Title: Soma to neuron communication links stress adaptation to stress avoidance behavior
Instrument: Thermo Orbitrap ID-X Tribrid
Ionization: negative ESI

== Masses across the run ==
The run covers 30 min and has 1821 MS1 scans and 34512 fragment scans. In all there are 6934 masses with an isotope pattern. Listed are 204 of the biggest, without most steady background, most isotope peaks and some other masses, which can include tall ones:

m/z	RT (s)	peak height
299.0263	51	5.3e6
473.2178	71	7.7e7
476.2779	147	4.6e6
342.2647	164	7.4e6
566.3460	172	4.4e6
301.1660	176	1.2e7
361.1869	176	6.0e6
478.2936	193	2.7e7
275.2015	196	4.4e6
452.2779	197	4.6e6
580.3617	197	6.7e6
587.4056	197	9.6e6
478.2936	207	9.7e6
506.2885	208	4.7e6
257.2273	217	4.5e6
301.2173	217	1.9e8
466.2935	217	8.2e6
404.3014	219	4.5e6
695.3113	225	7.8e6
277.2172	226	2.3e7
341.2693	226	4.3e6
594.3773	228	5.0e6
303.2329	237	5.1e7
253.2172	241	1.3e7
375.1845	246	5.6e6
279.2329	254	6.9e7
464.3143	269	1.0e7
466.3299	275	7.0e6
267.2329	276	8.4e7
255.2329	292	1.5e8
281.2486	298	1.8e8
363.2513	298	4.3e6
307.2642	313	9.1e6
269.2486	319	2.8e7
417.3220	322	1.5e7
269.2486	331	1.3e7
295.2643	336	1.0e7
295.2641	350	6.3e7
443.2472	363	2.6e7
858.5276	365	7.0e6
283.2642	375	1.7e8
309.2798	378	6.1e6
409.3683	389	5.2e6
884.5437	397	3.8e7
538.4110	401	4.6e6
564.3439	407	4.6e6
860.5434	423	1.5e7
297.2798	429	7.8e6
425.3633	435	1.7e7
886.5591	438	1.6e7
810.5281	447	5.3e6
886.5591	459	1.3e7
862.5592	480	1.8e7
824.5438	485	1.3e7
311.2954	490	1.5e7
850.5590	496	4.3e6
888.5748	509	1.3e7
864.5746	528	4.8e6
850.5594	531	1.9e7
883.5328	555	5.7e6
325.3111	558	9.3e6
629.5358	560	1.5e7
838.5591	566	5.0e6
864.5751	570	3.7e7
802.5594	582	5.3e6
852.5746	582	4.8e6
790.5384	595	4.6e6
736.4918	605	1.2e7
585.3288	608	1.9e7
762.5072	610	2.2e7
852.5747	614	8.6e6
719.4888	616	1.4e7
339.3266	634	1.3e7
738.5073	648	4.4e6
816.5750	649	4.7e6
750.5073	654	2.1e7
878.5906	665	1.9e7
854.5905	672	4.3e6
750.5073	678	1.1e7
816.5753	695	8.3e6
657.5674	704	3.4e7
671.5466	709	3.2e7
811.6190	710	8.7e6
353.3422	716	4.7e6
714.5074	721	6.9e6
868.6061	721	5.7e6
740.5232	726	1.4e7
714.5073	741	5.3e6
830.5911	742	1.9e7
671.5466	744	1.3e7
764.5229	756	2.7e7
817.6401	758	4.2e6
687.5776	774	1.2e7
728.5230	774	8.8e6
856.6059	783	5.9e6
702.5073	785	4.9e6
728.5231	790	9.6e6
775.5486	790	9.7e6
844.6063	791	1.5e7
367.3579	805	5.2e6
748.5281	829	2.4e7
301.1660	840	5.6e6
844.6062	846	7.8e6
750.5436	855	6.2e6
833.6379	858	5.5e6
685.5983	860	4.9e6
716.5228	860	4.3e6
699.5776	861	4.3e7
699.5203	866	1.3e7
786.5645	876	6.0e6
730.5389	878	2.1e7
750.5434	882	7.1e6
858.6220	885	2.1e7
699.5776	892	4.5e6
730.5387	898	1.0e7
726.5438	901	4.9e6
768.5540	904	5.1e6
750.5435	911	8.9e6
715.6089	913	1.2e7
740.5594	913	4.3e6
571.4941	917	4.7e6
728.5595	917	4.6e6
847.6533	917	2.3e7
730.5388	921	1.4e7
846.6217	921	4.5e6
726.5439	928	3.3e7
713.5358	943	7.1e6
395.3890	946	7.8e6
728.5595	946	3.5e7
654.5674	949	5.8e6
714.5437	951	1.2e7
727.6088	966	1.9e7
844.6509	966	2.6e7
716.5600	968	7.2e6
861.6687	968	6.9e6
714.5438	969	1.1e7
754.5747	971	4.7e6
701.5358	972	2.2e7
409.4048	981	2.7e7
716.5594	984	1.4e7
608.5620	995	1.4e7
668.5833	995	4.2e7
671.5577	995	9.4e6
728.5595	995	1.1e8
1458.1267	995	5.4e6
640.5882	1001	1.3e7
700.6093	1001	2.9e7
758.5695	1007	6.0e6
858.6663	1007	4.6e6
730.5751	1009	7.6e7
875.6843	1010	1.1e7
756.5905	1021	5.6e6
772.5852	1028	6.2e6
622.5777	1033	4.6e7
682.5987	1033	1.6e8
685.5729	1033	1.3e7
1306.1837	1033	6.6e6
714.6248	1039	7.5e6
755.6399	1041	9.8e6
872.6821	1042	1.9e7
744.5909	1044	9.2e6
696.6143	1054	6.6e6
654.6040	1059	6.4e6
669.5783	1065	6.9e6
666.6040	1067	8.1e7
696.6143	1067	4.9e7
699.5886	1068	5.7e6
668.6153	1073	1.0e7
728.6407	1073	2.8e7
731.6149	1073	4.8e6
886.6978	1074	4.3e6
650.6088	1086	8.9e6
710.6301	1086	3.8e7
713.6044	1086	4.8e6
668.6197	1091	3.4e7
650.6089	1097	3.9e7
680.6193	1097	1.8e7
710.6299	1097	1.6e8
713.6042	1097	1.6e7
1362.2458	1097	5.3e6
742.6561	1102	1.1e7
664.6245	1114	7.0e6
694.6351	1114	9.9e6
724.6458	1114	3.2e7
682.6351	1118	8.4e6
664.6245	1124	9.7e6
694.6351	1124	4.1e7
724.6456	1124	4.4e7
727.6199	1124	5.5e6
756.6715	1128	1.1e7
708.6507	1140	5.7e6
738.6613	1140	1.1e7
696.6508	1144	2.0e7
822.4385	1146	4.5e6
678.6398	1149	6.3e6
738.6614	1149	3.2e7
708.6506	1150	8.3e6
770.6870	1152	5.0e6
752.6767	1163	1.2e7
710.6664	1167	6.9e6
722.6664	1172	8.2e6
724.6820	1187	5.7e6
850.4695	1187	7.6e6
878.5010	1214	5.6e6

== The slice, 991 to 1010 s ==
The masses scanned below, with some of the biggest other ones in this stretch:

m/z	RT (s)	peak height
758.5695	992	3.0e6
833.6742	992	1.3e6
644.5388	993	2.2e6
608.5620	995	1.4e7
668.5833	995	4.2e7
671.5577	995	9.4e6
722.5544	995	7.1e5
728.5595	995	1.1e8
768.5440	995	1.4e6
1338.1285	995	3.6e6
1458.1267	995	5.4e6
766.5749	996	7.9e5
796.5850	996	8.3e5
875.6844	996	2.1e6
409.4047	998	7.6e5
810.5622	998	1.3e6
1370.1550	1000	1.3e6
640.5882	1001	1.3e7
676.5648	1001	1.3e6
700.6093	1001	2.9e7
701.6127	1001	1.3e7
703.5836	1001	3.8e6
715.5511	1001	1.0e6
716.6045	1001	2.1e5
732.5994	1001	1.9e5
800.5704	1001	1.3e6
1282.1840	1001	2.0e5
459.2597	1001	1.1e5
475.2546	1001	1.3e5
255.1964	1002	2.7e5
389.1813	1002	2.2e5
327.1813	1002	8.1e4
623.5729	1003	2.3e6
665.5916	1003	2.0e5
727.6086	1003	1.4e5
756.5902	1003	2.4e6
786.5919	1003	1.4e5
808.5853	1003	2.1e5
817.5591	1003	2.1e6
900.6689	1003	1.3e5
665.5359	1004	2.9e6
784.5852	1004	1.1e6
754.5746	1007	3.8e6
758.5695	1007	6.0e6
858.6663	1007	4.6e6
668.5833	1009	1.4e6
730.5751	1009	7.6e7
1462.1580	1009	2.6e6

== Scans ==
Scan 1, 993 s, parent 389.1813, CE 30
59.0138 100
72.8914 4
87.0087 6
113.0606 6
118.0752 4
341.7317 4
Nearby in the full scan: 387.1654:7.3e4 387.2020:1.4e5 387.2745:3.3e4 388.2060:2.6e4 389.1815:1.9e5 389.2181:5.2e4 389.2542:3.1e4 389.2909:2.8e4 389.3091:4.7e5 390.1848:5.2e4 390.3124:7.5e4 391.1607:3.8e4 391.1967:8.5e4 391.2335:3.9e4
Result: Composition C18H29O9-; not identified further.
Peak formulas, by exact mass:
113.0606: C6H9O2-
87.0087: C3H3O3-
59.0138: C2H3O2-

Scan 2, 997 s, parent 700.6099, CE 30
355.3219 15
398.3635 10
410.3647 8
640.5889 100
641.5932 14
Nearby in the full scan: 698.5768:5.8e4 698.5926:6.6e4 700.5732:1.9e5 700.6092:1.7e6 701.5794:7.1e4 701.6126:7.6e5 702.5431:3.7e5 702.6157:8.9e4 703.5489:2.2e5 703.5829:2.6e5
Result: Lipid Cer 39:0;O4 (C39H79NO5, [M+CH3COO]-); chains and positions are not fixed.
Peak formulas, by exact mass:
640.5889: C39H78NO5- (loss of C2H4O2)
410.3647: C25H48NO3-
398.3635: C24H48NO3-
355.3219: C22H43O3-

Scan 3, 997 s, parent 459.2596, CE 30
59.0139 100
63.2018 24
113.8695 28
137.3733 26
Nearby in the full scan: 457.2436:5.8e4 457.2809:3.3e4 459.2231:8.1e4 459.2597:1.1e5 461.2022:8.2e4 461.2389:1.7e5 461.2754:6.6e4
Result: Tentative composition C23H39O9-. A better scan would help confirm this.
Peak formulas, by exact mass:
59.0139: C2H3O2-

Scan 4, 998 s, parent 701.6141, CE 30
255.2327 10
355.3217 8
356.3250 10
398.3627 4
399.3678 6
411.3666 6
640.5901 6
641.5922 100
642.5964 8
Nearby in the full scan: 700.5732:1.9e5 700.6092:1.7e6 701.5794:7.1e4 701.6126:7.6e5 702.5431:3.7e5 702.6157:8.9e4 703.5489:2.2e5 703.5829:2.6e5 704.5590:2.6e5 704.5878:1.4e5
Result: Tentative composition C41H82NO7-. What was isolated is the M+1 isotope of that ion.

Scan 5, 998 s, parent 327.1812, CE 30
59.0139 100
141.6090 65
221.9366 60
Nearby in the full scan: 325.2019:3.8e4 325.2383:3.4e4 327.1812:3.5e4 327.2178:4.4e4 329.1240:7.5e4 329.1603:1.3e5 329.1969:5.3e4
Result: Tentative composition C17H27O6-. A better scan would help confirm this. The spectrum may be mixed.

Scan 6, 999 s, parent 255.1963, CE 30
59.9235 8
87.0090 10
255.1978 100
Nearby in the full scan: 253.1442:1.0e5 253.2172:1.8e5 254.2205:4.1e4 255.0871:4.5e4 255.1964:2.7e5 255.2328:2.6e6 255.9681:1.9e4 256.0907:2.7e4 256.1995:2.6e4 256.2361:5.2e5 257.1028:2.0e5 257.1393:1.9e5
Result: Composition C15H27O3-; not identified further. A better scan would help confirm this. The spectrum may be mixed.
Peak formulas, by exact mass:
255.1978: C15H27O3- (precursor)
87.0090: C3H3O3- (loss of C12H24)

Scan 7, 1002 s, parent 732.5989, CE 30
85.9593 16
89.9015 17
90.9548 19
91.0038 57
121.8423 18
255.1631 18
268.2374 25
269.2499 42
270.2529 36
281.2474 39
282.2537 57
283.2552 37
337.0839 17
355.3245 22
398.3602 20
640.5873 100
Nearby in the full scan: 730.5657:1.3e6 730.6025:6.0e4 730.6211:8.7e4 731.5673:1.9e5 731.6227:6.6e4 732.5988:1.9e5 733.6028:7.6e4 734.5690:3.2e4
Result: Composition C41H82NO9-; not identified further. This ion alone may not settle the call.

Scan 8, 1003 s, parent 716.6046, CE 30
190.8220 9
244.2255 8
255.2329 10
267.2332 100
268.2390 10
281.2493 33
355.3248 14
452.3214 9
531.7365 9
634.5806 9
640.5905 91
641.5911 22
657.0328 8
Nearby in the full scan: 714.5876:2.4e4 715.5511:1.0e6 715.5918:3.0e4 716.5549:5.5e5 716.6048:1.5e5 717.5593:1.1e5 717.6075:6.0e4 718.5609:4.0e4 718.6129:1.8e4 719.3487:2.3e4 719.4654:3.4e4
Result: Tentative composition C41H82NO8-. This ion alone may not settle the call. The spectrum may be mixed.
Peak formulas, by exact mass:
355.3248: C25H41N-•
281.2493: C18H33O2-
267.2332: C17H31O2-
255.2329: C16H31O2-

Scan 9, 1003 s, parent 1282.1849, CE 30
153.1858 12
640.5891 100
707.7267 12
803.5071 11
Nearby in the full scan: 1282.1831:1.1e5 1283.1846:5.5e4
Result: Appears at about the same time as scan 2, and the two masses fit one molecule, C39H79NO5, as [M+CH3COO]- there and [2M-H]- here. That would make the ion C78H157N2O10-.

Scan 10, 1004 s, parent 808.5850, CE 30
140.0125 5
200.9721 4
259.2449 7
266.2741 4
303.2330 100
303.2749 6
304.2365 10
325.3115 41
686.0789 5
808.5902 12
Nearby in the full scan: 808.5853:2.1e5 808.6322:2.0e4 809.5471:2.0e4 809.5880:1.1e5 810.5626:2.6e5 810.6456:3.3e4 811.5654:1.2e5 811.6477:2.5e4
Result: Lipid: PE 20:4_21:0 (C46H84NO8P, [M-H]-).
Peak formulas, by exact mass:
808.5902: C46H83NO8P- (precursor)
325.3115: C21H41O2-
303.2330: C20H31O2-
140.0125: C2H7NO4P-

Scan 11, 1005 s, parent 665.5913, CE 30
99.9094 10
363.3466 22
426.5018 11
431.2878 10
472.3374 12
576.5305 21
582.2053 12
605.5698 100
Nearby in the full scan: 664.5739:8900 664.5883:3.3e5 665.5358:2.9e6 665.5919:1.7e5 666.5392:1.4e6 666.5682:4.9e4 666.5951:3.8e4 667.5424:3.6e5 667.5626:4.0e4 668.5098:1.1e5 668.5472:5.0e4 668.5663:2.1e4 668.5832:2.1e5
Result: Composition C41H78NO5-; not identified further. What was isolated is the M+1 isotope of that ion. The spectrum may be mixed.

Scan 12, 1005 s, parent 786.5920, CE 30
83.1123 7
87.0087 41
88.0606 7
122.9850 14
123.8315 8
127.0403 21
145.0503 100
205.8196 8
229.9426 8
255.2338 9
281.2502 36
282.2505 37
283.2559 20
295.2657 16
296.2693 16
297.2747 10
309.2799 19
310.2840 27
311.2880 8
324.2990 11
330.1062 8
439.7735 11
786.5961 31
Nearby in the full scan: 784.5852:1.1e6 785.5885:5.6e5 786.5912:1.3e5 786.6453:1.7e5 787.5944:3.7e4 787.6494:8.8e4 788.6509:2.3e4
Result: Formula: undetermined. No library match. The spectrum may be mixed.

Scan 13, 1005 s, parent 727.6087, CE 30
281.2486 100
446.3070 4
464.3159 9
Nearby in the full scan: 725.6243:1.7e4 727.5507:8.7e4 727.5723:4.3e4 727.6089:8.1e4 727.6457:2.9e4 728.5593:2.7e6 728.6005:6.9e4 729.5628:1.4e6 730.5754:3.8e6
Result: Tentative composition C43H83O8-. This ion alone may not settle the call. The spectrum may be mixed.
Peak formulas, by exact mass:
281.2486: C18H33O2-

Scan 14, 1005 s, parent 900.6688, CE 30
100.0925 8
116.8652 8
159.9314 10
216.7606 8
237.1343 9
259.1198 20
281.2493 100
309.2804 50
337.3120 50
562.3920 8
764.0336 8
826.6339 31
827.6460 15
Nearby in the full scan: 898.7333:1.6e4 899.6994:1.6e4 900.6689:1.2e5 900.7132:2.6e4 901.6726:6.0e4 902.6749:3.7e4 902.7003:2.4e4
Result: Level 3: PC 40:2 | C48H92NO8P | [M+CH3COO]-.
Peak formulas, by exact mass:
826.6339: C47H89NO8P- (loss of C3H6O2)
337.3120: C22H41O2-
309.2804: C20H37O2-
281.2493: C18H33O2-
237.1343: C10H21O6-

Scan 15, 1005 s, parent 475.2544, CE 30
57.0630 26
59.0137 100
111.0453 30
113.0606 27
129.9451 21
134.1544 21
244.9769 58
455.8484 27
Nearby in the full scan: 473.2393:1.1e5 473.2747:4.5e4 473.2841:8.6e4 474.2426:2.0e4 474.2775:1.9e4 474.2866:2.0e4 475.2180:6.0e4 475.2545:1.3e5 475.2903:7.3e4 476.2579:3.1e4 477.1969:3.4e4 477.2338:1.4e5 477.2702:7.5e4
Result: Tentative composition C23H39O10-. The spectrum may be mixed.
Peak formulas, by exact mass:
113.0606: C6H9O2-
111.0453: C6H7O2-
59.0137: C2H3O2-

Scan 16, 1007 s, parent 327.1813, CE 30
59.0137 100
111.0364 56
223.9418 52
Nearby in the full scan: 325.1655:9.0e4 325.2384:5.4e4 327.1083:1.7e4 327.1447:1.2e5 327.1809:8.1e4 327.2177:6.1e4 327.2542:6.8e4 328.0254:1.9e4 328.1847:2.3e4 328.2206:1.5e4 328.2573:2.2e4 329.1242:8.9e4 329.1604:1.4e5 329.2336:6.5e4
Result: Composition C17H27O6-; not identified further. A better scan would help confirm this. The spectrum may be mixed.

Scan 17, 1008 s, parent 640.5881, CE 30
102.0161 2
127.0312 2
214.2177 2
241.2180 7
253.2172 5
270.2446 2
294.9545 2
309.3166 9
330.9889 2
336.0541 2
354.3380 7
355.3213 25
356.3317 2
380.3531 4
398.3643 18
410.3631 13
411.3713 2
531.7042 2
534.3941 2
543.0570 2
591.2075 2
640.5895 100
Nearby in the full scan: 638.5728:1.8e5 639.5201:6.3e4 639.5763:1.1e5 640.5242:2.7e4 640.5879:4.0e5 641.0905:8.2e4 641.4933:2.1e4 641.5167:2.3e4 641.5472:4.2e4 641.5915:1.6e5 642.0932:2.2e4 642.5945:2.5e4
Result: Comes out with scan 2, and together they fit one molecule, C39H79NO5, as [M+CH3COO]- there and [M-H]- here. So this ion is probably C39H78NO5-.
Peak formulas, by exact mass:
640.5895: C39H78NO5- (precursor)
410.3631: C25H48NO3-
398.3643: C24H48NO3-
380.3531: C24H46NO2-
355.3213: C22H43O3-
354.3380: C22H44NO2-
309.3166: C21H41O-
270.2446: C16H32NO2-
253.2172: C16H29O2-
241.2180: C15H29O2-
214.2177: C13H28NO-

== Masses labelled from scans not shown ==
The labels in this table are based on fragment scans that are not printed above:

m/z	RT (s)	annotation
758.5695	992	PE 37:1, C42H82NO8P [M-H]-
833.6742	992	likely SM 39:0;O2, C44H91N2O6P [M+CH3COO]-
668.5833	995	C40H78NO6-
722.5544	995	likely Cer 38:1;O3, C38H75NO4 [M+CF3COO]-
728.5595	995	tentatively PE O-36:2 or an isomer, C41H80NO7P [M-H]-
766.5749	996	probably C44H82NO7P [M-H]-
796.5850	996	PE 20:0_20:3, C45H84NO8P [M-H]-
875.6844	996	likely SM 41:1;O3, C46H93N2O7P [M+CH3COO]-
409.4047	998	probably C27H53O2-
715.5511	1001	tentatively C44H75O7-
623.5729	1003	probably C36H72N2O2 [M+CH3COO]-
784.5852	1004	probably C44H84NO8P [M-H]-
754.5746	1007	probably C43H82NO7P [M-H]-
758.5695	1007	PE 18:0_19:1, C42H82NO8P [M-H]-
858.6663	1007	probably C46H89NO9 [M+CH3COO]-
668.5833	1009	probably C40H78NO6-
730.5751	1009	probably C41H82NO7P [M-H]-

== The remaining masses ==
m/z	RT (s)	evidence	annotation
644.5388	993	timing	probably [M+Cl]- of the molecule that gives 722.5544 (likely Cer 38:1;O3)
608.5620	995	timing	probably [M-H]- of the molecule that gives 722.5544 (likely Cer 38:1;O3)
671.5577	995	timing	probably [M+NO3]- of the molecule that gives 722.5544 (likely Cer 38:1;O3)
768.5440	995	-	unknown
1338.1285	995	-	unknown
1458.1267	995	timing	probably [2M-H]- of the molecule that gives 728.5595 (tentatively PE O-36:2 or an isomer)
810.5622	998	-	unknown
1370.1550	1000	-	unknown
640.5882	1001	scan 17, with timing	probably [M-H]- of the molecule that gives 700.6093 (Cer 39:0;O4)
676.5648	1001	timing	probably [M+Cl]- of the molecule that gives 700.6093 (Cer 39:0;O4)
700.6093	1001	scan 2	Cer 39:0;O4, C39H79NO5 [M+CH3COO]-
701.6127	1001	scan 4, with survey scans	probably an isotope peak of 700.6093
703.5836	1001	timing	probably [M+NO3]- of the molecule that gives 700.6093 (Cer 39:0;O4)
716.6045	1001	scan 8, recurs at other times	tentatively C41H82NO8- (the spectrum may be mixed) (perhaps background, or a peak's tail)
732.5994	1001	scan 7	probably C41H82NO9-
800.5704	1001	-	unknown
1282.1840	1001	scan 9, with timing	probably [2M-H]- of the molecule that gives 700.6093 (Cer 39:0;O4)
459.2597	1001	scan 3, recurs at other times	tentatively C23H39O9- (perhaps background, or a peak's tail)
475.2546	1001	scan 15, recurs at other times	tentatively C23H39O10- (the spectrum may be mixed) (perhaps background, or a peak's tail)
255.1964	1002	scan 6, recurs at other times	probably C15H27O3- (the spectrum may be mixed) (perhaps background, or a peak's tail)
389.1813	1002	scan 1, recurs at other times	C18H29O9- (perhaps background, or a peak's tail)
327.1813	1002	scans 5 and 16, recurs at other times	tentatively C17H27O6- (the spectrum may be mixed) (perhaps background, or a peak's tail)
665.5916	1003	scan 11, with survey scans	probably an isotope peak of 664.5884
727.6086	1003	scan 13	tentatively C43H83O8- (the spectrum may be mixed)
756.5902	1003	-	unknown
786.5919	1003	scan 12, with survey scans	probably an isotope peak of 784.5852
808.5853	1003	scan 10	PE 20:4_21:0, C46H84NO8P [M-H]-
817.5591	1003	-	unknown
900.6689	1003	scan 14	PC 40:2, C48H92NO8P [M+CH3COO]-
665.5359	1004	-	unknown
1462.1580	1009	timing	probably [2M-H]- of the molecule that gives 730.5751 (C41H82NO7P)

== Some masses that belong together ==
- At 995 s, 4 masses probably come from one molecule, likely Cer 38:1;O3 (C38H75NO4): 722.5544 [M+CF3COO]-, 608.5620 [M-H]-, 644.5388 [M+Cl]- and 671.5577 [M+NO3]-.
- At 995 s, 2 masses probably come from one molecule, tentatively PE O-36:2 or an isomer (C41H80NO7P): 728.5595 [M-H]- and 1458.1267 [2M-H]-.
- At 1001 s, 5 masses probably come from one molecule, Cer 39:0;O4 (C39H79NO5): 700.6093 [M+CH3COO]-, 640.5882 [M-H]-, 676.5648 [M+Cl]-, 703.5836 [M+NO3]- and 1282.1840 [2M-H]-.
- At 1009 s, 2 masses probably come from one molecule, C41H82NO7P: 730.5751 [M-H]- and 1462.1580 [2M-H]-.